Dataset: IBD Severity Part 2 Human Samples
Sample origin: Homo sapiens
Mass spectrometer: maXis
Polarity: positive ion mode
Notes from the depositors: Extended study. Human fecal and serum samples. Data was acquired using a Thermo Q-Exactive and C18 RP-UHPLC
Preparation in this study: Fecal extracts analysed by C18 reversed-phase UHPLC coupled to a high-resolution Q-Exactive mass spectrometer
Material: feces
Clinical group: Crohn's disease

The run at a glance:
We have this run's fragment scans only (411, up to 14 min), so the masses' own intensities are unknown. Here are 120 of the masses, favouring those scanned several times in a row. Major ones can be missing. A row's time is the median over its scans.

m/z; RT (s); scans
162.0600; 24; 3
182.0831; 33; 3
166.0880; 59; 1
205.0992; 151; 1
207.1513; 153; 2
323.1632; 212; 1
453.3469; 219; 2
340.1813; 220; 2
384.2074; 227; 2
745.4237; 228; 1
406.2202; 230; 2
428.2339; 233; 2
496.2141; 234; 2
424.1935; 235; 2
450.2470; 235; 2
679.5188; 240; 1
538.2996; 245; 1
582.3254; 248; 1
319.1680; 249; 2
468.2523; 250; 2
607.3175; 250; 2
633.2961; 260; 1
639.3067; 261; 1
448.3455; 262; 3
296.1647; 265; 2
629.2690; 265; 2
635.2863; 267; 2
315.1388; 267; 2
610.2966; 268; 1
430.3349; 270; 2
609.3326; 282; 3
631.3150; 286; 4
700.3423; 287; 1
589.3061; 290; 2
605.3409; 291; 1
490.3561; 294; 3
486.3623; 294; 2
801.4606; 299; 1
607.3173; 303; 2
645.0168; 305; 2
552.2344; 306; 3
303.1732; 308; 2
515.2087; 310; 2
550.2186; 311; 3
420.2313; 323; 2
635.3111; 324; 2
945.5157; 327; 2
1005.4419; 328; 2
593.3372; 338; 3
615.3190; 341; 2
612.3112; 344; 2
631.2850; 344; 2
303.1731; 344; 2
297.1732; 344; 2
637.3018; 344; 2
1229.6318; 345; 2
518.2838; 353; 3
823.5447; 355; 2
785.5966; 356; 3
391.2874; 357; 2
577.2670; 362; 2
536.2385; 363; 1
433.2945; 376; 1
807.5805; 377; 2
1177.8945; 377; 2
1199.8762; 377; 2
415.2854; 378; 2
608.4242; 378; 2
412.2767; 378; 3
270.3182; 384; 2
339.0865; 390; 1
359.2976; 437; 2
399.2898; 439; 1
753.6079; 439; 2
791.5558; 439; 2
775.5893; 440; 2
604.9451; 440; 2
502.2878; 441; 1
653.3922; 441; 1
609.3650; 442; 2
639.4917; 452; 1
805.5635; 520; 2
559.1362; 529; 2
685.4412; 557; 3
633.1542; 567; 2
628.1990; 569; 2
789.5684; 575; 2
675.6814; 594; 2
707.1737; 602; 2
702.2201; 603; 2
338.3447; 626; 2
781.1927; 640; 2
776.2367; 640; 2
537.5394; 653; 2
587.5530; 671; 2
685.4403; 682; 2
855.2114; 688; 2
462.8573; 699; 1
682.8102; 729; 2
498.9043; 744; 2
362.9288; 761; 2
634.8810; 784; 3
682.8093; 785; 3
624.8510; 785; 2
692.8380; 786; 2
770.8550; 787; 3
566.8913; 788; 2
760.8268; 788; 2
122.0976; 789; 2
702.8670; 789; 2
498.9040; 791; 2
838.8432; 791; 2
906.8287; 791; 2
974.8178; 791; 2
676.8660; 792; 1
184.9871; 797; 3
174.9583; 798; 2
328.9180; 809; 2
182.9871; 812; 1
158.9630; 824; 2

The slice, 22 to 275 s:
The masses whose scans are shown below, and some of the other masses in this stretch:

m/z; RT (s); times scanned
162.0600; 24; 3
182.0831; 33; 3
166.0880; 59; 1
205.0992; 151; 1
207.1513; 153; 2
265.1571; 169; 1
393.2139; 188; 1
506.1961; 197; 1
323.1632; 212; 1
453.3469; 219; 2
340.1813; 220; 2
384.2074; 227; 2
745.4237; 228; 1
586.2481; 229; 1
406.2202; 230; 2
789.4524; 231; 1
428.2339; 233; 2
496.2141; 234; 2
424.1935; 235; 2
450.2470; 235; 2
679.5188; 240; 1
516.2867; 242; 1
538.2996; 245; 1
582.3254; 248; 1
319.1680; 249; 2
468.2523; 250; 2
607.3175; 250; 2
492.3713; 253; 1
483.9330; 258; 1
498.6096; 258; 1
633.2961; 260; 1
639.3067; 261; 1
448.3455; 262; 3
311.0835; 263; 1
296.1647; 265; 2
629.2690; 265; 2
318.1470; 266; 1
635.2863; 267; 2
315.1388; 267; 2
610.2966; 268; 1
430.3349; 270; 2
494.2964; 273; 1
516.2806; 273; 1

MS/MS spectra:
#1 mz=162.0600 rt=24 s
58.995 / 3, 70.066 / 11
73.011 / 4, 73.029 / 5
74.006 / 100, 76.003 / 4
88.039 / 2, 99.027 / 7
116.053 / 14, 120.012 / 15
C6H12NO2S+; most likely C6H11NO2S as [M+H]+. No structure assigned. Likely class: Carboxylic acids and derivatives.
Peaks: 120.012 = C3H6NO2S+ | 116.053 = C5H10NS+ | 99.027 = C5H7S+ | 74.006 = C2H4NS+ | 73.029 = C3H5O2+ | 73.011 = C3H5S+ | 70.066 = C4H8N+
Structure candidates for C6H11NO2S [M+H]+, most likely first: 0.37 S-allyl-L-cysteine, C=CCSCC(N)C(=O)O | 0.63 not listed

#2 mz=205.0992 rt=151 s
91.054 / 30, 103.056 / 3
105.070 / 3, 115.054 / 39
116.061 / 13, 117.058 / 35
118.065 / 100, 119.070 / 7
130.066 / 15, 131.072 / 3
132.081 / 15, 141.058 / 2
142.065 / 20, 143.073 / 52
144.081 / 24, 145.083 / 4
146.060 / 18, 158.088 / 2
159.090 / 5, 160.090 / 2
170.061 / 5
C11H13N2O2+; most likely C11H12N2O2 as [M+H]+. No structure assigned. Likely class: Indoles and derivatives.
Peaks: 170.061 = C11H8NO+ | 146.060 = C9H8NO+ | 144.081 = C10H10N+ | 142.065 = C10H8N+ | 132.081 = C9H10N+ | 130.066 = C9H8N+ | 118.065 = C8H8N+ | 115.054 = C9H7+ | 91.054 = C7H7+
Structure candidates for C11H12N2O2 [M+H]+, most likely first: 0.16 Tryptophan, NC(Cc1c[nH]c2ccccc12)C(=O)O | 0.84 not listed

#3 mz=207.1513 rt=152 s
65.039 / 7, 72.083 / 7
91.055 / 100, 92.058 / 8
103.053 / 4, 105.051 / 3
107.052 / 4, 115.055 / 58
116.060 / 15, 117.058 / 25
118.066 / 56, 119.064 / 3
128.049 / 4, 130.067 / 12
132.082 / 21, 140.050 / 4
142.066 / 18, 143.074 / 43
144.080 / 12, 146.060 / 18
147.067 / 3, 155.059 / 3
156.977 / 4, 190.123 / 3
Ion formula C12H19N2O+; adduct and structure open.
Peaks: 132.082 = C9H10N+ | 130.067 = C9H8N+ | 118.066 = C8H8N+ | 115.055 = C9H7+ | 103.053 = C8H7+ | 91.055 = C7H7+ | 65.039 = C5H5+

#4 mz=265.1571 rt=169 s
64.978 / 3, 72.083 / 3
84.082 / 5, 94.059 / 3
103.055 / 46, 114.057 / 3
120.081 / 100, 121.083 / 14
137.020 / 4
[M+H]+ of C14H20N2O3; probably Phenylalanylvaline, CC(C)C(NC(=O)C(N)Cc1ccccc1)C(=O)O or a near isomer. Likely class: Carboxylic acids and derivatives.
Peaks: 120.081 = C8H10N+ | 103.055 = C8H7+ | 84.082 = C5H10N+

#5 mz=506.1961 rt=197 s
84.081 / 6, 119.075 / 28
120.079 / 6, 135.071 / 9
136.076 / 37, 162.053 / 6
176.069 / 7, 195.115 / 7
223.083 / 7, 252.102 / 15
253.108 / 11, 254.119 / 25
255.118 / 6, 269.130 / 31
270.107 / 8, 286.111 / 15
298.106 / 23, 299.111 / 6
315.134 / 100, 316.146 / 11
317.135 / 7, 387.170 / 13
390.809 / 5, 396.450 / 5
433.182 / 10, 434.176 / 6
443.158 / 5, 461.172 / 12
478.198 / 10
C27H28N3O7+; most likely C27H27N3O7 as [M+H]+. No structure assigned. Likely class: Carboxylic acids and derivatives.
Peaks: 478.198 = C26H28N3O6+ | 461.172 = C26H25N2O6+ | 443.158 = C26H23N2O5+ | 434.176 = C24H24N3O5+ | 387.170 = C24H23N2O3+ | 316.146 = C20H18N3O+ | 315.134 = C17H19N2O4+ | 270.107 = C11H16N3O5+ | 269.130 = C16H17N2O2+ | 254.119 = C16H16NO2+ | 253.108 = C13H17O5+ | 252.102 = C16H14NO2+ | 223.083 = C8H15O7+ | 195.115 = C10H15N2O2+ | 136.076 = C8H10NO+ | 84.081 = C5H10N+
Structure candidates for C27H27N3O7 [M+H]+, most likely first: 0.14 NC1Cc2ccc(O)c(c2)Oc2ccc(cc2)CC(C(=O)O)NC(=O)C(Cc2ccc(O)cc2)NC1=O (in silico) | 0.03 NC1Cc2ccc(cc2)Oc2cc(ccc2O)CC(C(=O)O)N=C(O)C(Cc2ccc(O)cc2)N=C1O (in silico) | 0.83 not listed

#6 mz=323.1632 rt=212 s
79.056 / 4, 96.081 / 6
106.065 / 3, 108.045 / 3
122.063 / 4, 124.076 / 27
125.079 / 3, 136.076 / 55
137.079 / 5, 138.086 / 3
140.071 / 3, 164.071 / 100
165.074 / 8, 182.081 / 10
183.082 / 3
Ion formula probably C16H23N2O5+.
Peaks: 182.081 = C9H12NO3+ | 164.071 = C9H10NO2+ | 136.076 = C8H10NO+ | 124.076 = C7H10NO+ | 96.081 = C6H10N+ | 79.056 = C6H7+

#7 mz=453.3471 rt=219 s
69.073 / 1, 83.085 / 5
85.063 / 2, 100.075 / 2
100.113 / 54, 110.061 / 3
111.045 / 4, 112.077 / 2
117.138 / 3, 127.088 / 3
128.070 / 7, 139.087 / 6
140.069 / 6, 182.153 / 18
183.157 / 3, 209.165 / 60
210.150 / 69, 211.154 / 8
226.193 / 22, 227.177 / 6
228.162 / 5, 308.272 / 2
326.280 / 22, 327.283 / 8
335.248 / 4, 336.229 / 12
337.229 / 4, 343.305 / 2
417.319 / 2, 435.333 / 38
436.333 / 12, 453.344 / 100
Ion formula C24H45N4O4+; adduct and structure open. Likely class: Lactams.
Peaks: 453.344 = C24H45N4O4+ (precursor) | 435.333 = C24H43N4O3+ | 336.229 = C18H30N3O3+ | 326.280 = C18H36N3O2+ | 228.162 = C12H22NO3+ | 227.177 = C12H23N2O2+ | 226.193 = C12H24N3O+ | 210.150 = C12H20NO2+ | 209.165 = C12H21N2O+ | 139.087 = C7H11N2O+ | 128.070 = C6H10NO2+ | 127.088 = C6H11N2O+ | 117.138 = C6H17N2+ | 111.045 = C6H7O2+ | 110.061 = C6H8NO+ | 100.113 = C6H14N+ | 83.085 = C6H11+

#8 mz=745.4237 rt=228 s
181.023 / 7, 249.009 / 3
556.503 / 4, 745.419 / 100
Ion formula probably C32H66NaO17+. Another ion of the same compound would help confirm this.

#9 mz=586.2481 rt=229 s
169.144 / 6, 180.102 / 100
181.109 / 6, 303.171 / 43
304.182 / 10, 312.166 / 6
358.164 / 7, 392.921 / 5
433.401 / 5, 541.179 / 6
Tentative formulas, best first: C34H36NO8+, score 0.16.

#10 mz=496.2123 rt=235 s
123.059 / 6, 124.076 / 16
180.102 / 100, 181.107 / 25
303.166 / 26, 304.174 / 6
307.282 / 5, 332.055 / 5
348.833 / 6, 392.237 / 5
Tentative formulas, best first: C26H30N3O7+, score 0.09.

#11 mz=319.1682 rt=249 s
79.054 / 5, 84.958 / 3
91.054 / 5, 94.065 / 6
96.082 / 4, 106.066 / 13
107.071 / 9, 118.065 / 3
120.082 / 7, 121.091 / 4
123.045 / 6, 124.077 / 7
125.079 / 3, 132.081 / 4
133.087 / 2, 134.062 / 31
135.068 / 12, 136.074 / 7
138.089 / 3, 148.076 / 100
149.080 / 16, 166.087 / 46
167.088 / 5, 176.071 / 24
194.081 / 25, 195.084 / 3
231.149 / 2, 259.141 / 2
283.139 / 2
C17H23N2O4+; most likely C17H22N2O4 as [M+H]+. No structure assigned.
Peaks: 194.081 = C10H12NO3+ | 176.071 = C10H10NO2+ | 166.087 = C9H12NO2+ | 148.076 = C9H10NO+ | 134.062 = C8H8NO+ | 132.081 = C9H10N+ | 124.077 = C7H10NO+ | 123.045 = C7H7O2+ | 120.082 = C8H10N+ | 107.071 = C4H11O3+ | 106.066 = C7H8N+ | 96.082 = C6H10N+ | 94.065 = C6H8N+ | 91.054 = C7H7+ | 79.054 = C6H7+

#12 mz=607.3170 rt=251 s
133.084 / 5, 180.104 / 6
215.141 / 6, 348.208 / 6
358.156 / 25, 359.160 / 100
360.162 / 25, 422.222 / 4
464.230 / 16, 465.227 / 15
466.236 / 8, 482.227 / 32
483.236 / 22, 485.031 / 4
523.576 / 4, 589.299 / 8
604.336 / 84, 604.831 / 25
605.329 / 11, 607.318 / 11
Ion formula probably C33H43N4O7+. This spectrum alone may not be enough to confirm it.
Peaks: 607.318 = C33H43N4O7+ (precursor) | 589.299 = C33H41N4O6+ | 483.236 = C28H35O7+ | 482.227 = C26H32N3O6+ | 465.227 = C28H33O6+ | 358.156 = C22H20N3O2+ | 348.208 = C22H26N3O+ | 215.141 = C10H19N2O3+ | 180.104 = C10H14NO2+

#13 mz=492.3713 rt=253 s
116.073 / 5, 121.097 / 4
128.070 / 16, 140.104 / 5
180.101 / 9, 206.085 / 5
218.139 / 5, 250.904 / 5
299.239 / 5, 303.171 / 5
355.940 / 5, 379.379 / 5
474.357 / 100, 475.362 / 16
C29H50NO5+; most likely C29H49NO5 as [M+H]+. No structure assigned. Likely class: Steroids and steroid derivatives.
Peaks: 474.357 = C29H48NO4+ | 299.239 = C21H31O+ | 218.139 = C10H20NO4+ | 180.101 = C10H14NO2+ | 128.070 = C6H10NO2+

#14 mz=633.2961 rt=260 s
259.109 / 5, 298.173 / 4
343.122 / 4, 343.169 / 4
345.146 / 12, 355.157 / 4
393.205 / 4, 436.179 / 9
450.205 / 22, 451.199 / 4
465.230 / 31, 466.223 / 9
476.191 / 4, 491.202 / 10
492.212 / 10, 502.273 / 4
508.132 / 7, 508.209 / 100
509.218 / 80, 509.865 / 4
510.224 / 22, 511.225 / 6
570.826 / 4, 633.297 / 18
Ion formula probably C34H41N4O8+.
Peaks: 633.297 = C34H41N4O8+ (precursor) | 509.218 = C29H33O8+ | 508.209 = C27H30N3O7+ | 492.212 = C27H30N3O6+ | 491.202 = C31H27N2O4+ | 436.179 = C25H26NO6+ | 345.146 = C18H21N2O5+ | 259.109 = C14H15N2O3+

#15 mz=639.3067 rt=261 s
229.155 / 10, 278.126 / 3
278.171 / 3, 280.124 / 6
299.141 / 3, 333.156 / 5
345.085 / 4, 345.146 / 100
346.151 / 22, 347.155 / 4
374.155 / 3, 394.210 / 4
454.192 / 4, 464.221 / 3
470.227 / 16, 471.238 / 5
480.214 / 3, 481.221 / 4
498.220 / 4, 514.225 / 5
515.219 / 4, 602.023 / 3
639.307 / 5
C33H43N4O9+; most likely C33H42N4O9 as [M+H]+. No structure assigned. Likely class: Tetrapyrroles and derivatives.
Peaks: 639.307 = C33H43N4O9+ (precursor) | 514.225 = C31H32NO6+ | 345.146 = C18H21N2O5+ | 229.155 = C11H21N2O3+

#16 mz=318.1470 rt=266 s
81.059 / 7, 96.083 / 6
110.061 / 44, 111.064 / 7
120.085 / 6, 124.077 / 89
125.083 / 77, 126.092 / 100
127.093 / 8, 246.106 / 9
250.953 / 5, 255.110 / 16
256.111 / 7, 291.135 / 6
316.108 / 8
Tentative formulas, best first: C14H25NO5P+, score 0.10. Fragments with one fitting formula: 124.077 C7H10NO+.

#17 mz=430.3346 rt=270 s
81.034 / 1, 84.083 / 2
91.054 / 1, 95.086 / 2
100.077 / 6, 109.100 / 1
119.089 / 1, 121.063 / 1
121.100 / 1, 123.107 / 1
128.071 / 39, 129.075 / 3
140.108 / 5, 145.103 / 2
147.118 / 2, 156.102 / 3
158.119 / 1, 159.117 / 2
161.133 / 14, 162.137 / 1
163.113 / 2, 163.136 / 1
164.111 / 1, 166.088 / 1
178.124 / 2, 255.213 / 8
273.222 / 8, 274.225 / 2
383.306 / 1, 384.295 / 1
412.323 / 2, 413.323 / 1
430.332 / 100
Ion formula C27H44NO3+; adduct and structure open. Likely class: Steroids and steroid derivatives.
Peaks: 430.332 = C27H44NO3+ (precursor) | 412.323 = C27H42NO2+ | 273.222 = C19H29O+ | 255.213 = C19H27+ | 178.124 = C11H16NO+ | 163.113 = C11H15O+ | 161.133 = C12H17+ | 159.117 = C12H15+ | 156.102 = C8H14NO2+ | 147.118 = C11H15+ | 140.108 = C8H14NO+ | 128.071 = C6H10NO2+ | 100.077 = C5H10NO+

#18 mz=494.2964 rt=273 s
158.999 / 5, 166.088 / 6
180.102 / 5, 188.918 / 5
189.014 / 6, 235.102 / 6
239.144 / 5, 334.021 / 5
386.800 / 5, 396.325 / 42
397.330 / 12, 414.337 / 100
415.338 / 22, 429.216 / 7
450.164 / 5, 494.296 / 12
C27H44NO5S+; most likely C27H43NO5S as [M+H]+. No structure assigned.
Peaks: 494.296 = C27H44NO5S+ (precursor) | 414.337 = C27H44NO2+ | 396.325 = C27H42NO+ | 239.144 = C17H19O+ | 235.102 = C10H19O4S+ | 180.102 = C10H14NO2+ | 166.088 = C9H12NO2+

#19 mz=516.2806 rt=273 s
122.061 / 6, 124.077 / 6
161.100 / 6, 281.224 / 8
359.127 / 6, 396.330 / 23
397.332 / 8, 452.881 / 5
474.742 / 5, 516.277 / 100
Comes out with scan 18, and together they fit one molecule, C27H43NO5S, as [M+H]+ there and [M+Na]+ here. That would make the ion C27H43NNaO5S+.

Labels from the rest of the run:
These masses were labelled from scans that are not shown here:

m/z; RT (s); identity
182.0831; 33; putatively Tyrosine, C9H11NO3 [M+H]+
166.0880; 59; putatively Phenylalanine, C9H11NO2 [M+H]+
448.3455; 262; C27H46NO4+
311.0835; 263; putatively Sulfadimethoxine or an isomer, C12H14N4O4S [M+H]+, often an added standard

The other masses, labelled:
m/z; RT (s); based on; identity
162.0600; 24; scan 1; probably C6H11NO2S [M+H]+
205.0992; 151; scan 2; probably C11H12N2O2 [M+H]+
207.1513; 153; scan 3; C12H19N2O+
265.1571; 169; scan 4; likely Phenylalanylvaline or an isomer, C14H20N2O3 [M+H]+
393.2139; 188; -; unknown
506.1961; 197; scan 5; probably C27H27N3O7 [M+H]+
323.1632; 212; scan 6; tentatively C16H23N2O5+
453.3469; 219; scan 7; C24H45N4O4+
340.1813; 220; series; likely a PEG-type polymer or detergent, in a series with steps of C2H4O
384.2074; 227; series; likely a PEG-type polymer or detergent, in a series with steps of C2H4O
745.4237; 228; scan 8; tentatively C32H66NaO17+
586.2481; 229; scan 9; unknown
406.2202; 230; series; likely a PEG-type polymer or detergent, in a series with steps of C2H4O
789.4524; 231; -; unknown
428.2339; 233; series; likely a PEG-type polymer or detergent, in a series with steps of C2H4O
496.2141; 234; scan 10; unknown
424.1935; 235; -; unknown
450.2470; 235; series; likely a PEG-type polymer or detergent, in a series with steps of C2H4O
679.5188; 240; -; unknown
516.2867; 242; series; likely a PEG-type polymer or detergent, in a series with steps of C2H4O
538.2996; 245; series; likely a PEG-type polymer or detergent, in a series with steps of C2H4O
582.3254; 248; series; likely a PEG-type polymer or detergent, in a series with steps of C2H4O
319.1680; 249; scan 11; probably C17H22N2O4 [M+H]+
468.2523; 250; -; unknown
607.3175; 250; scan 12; tentatively C33H43N4O7+
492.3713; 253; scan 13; probably C29H49NO5 [M+H]+
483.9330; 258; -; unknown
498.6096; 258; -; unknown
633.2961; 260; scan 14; tentatively C34H41N4O8+
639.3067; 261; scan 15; probably C33H42N4O9 [M+H]+
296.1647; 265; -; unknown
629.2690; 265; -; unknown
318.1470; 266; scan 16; unknown
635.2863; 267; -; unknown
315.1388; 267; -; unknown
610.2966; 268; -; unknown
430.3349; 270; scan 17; C27H44NO3+
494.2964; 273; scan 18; probably C27H43NO5S [M+H]+
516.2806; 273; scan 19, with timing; probably [M+Na]+ of the molecule that gives 494.2964 (C27H43NO5S)

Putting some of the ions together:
- At 273 s, 2 masses probably come from one molecule, C27H43NO5S: 494.2964 [M+H]+ and 516.2806 [M+Na]+.